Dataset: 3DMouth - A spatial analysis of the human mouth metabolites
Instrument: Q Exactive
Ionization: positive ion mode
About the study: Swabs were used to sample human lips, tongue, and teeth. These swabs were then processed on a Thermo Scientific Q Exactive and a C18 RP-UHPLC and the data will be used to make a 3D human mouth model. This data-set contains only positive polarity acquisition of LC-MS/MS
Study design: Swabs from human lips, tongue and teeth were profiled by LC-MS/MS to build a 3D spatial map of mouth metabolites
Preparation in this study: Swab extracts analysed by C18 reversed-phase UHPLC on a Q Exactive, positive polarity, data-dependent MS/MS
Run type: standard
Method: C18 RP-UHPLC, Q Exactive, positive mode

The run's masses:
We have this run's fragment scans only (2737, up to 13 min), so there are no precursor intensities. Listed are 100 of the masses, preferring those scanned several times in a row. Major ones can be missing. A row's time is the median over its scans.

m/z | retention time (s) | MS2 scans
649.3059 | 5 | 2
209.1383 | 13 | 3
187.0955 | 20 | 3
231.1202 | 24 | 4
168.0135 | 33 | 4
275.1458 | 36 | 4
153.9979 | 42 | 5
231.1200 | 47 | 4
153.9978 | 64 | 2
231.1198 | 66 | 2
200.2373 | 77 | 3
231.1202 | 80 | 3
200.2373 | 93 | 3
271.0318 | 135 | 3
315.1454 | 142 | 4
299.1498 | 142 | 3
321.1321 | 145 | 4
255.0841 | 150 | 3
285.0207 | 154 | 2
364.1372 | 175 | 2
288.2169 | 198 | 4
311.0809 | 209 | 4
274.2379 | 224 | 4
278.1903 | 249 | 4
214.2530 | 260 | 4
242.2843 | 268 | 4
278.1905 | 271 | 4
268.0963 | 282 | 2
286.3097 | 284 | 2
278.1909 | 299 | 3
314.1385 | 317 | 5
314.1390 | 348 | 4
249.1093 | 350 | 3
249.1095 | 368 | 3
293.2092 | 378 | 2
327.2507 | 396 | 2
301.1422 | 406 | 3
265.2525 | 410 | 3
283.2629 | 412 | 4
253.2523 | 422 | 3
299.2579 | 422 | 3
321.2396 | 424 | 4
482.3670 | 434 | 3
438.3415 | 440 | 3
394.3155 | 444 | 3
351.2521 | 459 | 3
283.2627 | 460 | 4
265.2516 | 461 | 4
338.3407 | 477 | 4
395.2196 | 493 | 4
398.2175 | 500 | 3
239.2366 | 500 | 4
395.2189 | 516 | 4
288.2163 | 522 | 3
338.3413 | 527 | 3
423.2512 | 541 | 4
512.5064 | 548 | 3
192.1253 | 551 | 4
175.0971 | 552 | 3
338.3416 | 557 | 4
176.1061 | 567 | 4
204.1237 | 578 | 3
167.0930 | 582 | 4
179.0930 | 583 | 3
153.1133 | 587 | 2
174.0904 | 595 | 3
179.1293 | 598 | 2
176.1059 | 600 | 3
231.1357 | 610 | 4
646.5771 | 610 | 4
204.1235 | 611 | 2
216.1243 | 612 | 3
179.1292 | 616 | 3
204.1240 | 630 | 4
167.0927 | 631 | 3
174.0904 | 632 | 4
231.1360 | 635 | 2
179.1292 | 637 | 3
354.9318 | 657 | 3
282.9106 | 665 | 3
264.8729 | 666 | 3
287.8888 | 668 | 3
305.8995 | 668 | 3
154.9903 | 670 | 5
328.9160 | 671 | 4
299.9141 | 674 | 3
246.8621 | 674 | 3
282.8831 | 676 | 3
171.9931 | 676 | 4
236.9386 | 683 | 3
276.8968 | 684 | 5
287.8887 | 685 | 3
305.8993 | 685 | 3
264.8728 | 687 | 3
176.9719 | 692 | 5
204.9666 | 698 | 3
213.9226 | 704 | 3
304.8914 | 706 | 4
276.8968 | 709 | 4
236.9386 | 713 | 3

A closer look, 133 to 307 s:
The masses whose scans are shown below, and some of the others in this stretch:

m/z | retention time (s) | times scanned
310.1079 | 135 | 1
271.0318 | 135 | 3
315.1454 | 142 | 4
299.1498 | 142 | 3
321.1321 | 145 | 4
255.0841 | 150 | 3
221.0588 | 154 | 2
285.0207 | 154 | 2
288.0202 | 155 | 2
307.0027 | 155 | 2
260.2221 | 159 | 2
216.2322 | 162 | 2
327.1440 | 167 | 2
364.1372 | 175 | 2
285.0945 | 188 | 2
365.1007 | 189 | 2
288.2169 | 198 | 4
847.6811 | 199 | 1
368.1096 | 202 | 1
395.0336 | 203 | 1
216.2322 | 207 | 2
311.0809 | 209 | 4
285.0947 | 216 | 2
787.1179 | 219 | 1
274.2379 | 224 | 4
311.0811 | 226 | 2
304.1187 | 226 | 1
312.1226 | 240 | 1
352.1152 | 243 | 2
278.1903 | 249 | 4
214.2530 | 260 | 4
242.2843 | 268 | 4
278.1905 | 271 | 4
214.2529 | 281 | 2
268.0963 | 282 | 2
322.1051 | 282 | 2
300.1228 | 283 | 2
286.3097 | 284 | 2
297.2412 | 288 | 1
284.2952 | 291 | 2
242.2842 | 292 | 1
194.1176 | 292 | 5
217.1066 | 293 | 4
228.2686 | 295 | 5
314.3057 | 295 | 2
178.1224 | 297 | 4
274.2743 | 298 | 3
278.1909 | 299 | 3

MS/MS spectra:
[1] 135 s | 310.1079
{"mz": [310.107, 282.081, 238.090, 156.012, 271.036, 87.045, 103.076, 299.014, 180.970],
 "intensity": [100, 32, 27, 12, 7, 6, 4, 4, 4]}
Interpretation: Tentative composition C18H16NO4+.

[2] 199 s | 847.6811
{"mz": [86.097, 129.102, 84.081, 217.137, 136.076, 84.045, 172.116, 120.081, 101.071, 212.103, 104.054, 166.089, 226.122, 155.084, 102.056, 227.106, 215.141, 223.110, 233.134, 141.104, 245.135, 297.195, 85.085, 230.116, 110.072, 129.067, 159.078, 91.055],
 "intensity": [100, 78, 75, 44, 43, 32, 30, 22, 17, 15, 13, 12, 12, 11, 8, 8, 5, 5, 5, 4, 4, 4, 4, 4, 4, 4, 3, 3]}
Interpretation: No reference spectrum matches. No formula scored well. Low-mass fragments fit 102.056 C4H8NO2+, 101.071 C4H9N2O+, 86.097 C5H12N+, 84.081 C5H10N+, 84.045 C4H6NO+. Possible markers: 86.097 (leucine or isoleucine immonium), 84.081 (lysine or pipecolate immonium), 84.045 (glutamate or glutamine fragment).

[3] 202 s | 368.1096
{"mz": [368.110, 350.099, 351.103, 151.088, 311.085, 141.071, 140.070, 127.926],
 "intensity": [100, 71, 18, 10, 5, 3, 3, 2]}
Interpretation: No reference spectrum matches. Tentative formulas, best first: C13H19N3NaO8+ 0.09; C19H18N3O3S+ 0.08. Precursor loses H2O to 350.099.

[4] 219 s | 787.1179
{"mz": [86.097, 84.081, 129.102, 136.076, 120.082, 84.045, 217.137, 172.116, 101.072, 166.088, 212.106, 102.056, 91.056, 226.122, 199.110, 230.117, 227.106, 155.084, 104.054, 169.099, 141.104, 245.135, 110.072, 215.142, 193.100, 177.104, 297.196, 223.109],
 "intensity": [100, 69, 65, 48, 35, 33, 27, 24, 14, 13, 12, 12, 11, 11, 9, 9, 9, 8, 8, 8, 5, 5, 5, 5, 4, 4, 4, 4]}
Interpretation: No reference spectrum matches. No formula scored well. Low-mass fragments fit 120.082 C8H10N+, 102.056 C4H8NO2+, 101.072 C4H9N2O+, 91.056 C7H7+, 86.097 C5H12N+, 84.081 C5H10N+, 84.045 C4H6NO+. Possible markers: 120.082 (phenylalanine immonium), 86.097 (leucine or isoleucine immonium), 84.081 (lysine or pipecolate immonium).

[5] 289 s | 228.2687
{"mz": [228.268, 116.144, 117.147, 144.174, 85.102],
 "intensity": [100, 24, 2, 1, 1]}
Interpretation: The ion is C15H34N+. Confidence 0.98. Likely class: Organonitrogen compounds.
Peaks: m/z 228.268 C15H34N+ (precursor) | m/z 116.144 C7H18N+

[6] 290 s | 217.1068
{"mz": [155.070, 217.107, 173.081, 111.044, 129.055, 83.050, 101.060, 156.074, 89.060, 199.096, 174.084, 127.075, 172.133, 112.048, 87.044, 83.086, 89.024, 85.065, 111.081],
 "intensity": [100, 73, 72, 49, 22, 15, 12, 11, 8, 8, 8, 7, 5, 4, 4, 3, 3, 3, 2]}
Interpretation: The ion is C10H17O5+. Confidence 0.99.
Peaks: m/z 217.107 C10H17O5+ (precursor) | m/z 199.096 C10H15O4+ | m/z 173.081 C8H13O4+ | m/z 155.070 C8H11O3+ | m/z 129.055 C6H9O3+ | m/z 127.075 C7H11O2+ | m/z 111.044 C6H7O2+ | m/z 101.060 C5H9O2+ | m/z 89.060 C4H9O2+ | m/z 83.050 C5H7O+

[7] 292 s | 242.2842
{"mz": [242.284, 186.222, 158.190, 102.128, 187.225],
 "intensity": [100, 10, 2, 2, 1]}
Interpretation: The ion is C16H36N+. Confidence 1.00. Likely class: Organonitrogen compounds.
Peaks: m/z 242.284 C16H36N+ (precursor) | m/z 186.222 C12H28N+ | m/z 158.190 C10H24N+ | m/z 102.128 C6H16N+

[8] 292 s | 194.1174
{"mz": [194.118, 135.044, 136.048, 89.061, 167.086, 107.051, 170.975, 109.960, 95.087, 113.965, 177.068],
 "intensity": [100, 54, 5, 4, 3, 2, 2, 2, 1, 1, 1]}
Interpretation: The ion is C11H16NO2+. Confidence 0.99.
Peaks: m/z 194.118 C11H16NO2+ (precursor) | m/z 135.044 C8H7O2+ | m/z 107.051 C7H7O+

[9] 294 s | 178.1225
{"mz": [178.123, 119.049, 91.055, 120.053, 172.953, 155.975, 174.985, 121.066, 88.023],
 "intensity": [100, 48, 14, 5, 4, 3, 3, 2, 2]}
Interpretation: The ion is C11H16NO+. Confidence 1.00.
Peaks: m/z 178.123 C11H16NO+ (precursor) | m/z 121.066 C8H9O+ | m/z 119.049 C8H7O+ | m/z 91.055 C7H7+

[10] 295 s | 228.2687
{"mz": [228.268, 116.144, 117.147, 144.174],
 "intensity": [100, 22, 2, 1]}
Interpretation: The ion is C15H34N+. Confidence 1.00. Likely class: Organonitrogen compounds.
Peaks: m/z 228.268 C15H34N+ (precursor) | m/z 116.144 C7H18N+

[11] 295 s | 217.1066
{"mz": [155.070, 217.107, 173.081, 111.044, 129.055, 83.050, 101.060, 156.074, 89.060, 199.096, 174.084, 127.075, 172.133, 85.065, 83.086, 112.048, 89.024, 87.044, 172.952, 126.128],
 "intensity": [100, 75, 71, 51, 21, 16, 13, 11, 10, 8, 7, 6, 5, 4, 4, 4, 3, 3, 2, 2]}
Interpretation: The ion is C10H17O5+. Confidence 0.99.
Peaks: m/z 217.107 C10H17O5+ (precursor) | m/z 199.096 C10H15O4+ | m/z 173.081 C8H13O4+ | m/z 155.070 C8H11O3+ | m/z 129.055 C6H9O3+ | m/z 127.075 C7H11O2+ | m/z 111.044 C6H7O2+ | m/z 101.060 C5H9O2+ | m/z 89.060 C4H9O2+ | m/z 85.065 C5H9O+ | m/z 83.050 C5H7O+

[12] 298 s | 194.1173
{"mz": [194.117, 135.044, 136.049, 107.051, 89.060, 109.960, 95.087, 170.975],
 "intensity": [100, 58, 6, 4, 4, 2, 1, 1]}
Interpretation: The ion is C11H16NO2+. Confidence 0.99.
Peaks: m/z 194.117 C11H16NO2+ (precursor) | m/z 135.044 C8H7O2+ | m/z 107.051 C7H7O+

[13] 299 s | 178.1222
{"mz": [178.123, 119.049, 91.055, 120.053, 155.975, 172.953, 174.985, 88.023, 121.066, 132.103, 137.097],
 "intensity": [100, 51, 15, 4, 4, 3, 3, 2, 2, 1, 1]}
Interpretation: The ion is C11H16NO+. Confidence 1.00.
Peaks: m/z 178.123 C11H16NO+ (precursor) | m/z 119.049 C8H7O+ | m/z 91.055 C7H7+

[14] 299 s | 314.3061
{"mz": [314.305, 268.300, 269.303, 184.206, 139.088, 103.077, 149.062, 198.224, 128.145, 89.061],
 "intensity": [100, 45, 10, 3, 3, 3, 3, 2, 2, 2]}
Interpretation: Likely formula C19H39NO2 ([M+H]+, ion C19H40NO2+). Confidence 0.98. Likely class: Carboxylic acids and derivatives.
Peaks: m/z 314.305 C19H40NO2+ (precursor) | m/z 268.300 C18H38N+ | m/z 184.206 C12H26N+ | m/z 103.077 C5H11O2+

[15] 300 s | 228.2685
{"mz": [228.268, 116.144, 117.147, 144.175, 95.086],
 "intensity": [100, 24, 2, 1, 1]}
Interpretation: The ion is C15H34N+. Confidence 0.98. Likely class: Organonitrogen compounds.
Peaks: m/z 228.268 C15H34N+ (precursor) | m/z 116.144 C7H18N+

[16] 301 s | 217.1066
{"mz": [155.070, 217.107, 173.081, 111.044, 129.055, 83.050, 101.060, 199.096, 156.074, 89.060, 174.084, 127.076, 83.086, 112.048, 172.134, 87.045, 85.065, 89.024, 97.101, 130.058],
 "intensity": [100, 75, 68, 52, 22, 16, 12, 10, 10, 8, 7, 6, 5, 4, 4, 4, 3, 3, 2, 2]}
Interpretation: The ion is C10H17O5+. Confidence 0.99.
Peaks: m/z 217.107 C10H17O5+ (precursor) | m/z 199.096 C10H15O4+ | m/z 173.081 C8H13O4+ | m/z 155.070 C8H11O3+ | m/z 129.055 C6H9O3+ | m/z 127.076 C7H11O2+ | m/z 111.044 C6H7O2+ | m/z 101.060 C5H9O2+ | m/z 89.060 C4H9O2+ | m/z 83.086 C6H11+ | m/z 83.050 C5H7O+

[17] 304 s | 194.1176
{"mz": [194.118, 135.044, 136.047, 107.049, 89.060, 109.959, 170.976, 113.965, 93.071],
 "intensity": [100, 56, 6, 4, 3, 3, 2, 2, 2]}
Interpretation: The ion is C11H16NO2+. Confidence 0.99.
Peaks: m/z 194.118 C11H16NO2+ (precursor) | m/z 135.044 C8H7O2+ | m/z 107.049 C7H7O+

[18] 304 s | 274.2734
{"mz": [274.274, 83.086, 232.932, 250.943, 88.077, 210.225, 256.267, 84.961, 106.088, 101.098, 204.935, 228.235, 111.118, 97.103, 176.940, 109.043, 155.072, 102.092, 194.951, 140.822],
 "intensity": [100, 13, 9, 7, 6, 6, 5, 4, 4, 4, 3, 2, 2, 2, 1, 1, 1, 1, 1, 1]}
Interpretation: The ion is C16H36NO2+. This scan alone may not settle the call. Confidence 0.92.
Peaks: m/z 274.274 C16H36NO2+ (precursor) | m/z 256.267 C16H34NO+ | m/z 228.235 C14H30NO+ | m/z 210.225 C14H28N+ | m/z 111.118 C8H15+ | m/z 101.098 C6H13O+ | m/z 97.103 C7H13+ | m/z 83.086 C6H11+

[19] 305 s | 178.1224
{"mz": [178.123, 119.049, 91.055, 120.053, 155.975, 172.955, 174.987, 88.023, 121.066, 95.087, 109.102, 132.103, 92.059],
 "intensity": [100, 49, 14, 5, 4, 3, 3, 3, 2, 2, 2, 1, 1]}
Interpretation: The ion is C11H16NO+. Confidence 1.00.
Peaks: m/z 178.123 C11H16NO+ (precursor) | m/z 121.066 C8H9O+ | m/z 119.049 C8H7O+ | m/z 95.087 C7H11+ | m/z 91.055 C7H7+

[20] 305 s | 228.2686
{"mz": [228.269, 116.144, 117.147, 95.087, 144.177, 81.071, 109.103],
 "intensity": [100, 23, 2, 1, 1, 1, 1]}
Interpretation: The ion is C15H34N+. Confidence 1.00. Likely class: Organonitrogen compounds.
Peaks: m/z 228.269 C15H34N+ (precursor) | m/z 116.144 C7H18N+

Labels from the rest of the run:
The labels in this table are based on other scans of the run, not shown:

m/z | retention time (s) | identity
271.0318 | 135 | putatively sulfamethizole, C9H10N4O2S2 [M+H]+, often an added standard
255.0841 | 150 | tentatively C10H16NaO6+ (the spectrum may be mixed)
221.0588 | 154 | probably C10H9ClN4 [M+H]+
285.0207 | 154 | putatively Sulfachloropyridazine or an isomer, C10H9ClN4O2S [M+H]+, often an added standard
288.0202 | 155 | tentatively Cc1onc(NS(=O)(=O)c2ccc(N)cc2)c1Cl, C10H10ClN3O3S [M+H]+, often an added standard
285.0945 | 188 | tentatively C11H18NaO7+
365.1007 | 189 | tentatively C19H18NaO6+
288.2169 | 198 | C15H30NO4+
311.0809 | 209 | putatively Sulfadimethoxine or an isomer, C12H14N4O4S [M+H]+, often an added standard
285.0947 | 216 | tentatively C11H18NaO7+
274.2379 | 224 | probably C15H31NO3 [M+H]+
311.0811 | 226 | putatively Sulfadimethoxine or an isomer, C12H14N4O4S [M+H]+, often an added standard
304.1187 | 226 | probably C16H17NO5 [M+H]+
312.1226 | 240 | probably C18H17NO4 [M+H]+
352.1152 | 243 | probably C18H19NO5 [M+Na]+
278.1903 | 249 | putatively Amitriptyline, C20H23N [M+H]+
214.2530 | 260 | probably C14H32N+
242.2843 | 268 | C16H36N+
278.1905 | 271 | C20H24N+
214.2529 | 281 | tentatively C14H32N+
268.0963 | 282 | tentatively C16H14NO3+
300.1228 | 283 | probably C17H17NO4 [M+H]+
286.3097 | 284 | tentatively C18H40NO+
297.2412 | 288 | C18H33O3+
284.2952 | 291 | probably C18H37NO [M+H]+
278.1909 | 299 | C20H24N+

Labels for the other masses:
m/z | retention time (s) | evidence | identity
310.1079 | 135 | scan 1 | tentatively C18H16NO4+
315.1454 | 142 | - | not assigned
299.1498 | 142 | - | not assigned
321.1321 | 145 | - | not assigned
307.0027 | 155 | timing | probably [M+Na]+ of the molecule that gives 285.0207 (putatively Sulfachloropyridazine or an isomer), often an added standard
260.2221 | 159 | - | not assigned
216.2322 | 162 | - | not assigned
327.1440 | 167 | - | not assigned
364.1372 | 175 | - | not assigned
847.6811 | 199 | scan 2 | not assigned
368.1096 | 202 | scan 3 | not assigned
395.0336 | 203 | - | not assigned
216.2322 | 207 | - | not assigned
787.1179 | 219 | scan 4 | not assigned
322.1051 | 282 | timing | probably [M+Na]+ of the molecule that gives 300.1228 (C17H17NO4)
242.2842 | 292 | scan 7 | C16H36N+
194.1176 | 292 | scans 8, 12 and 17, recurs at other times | C11H16NO2+ (perhaps background, or a peak's tail)
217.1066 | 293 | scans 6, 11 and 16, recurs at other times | C10H17O5+ (perhaps background, or a peak's tail)
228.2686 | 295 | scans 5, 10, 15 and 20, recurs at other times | C15H34N+ (perhaps background, or a peak's tail)
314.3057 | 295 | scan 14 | probably C19H39NO2 [M+H]+
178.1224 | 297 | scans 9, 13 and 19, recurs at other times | C11H16NO+ (perhaps background, or a peak's tail)
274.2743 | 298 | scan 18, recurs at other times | probably C16H36NO2+ (perhaps background, or a peak's tail)

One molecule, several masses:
- At 154 s, 2 masses probably come from one molecule, putatively Sulfachloropyridazine or an isomer (C10H9ClN4O2S), often an added standard: 285.0207 [M+H]+ and 307.0027 [M+Na]+.
- At 283 s, 2 masses probably come from one molecule, C17H17NO4: 300.1228 [M+H]+ and 322.1051 [M+Na]+.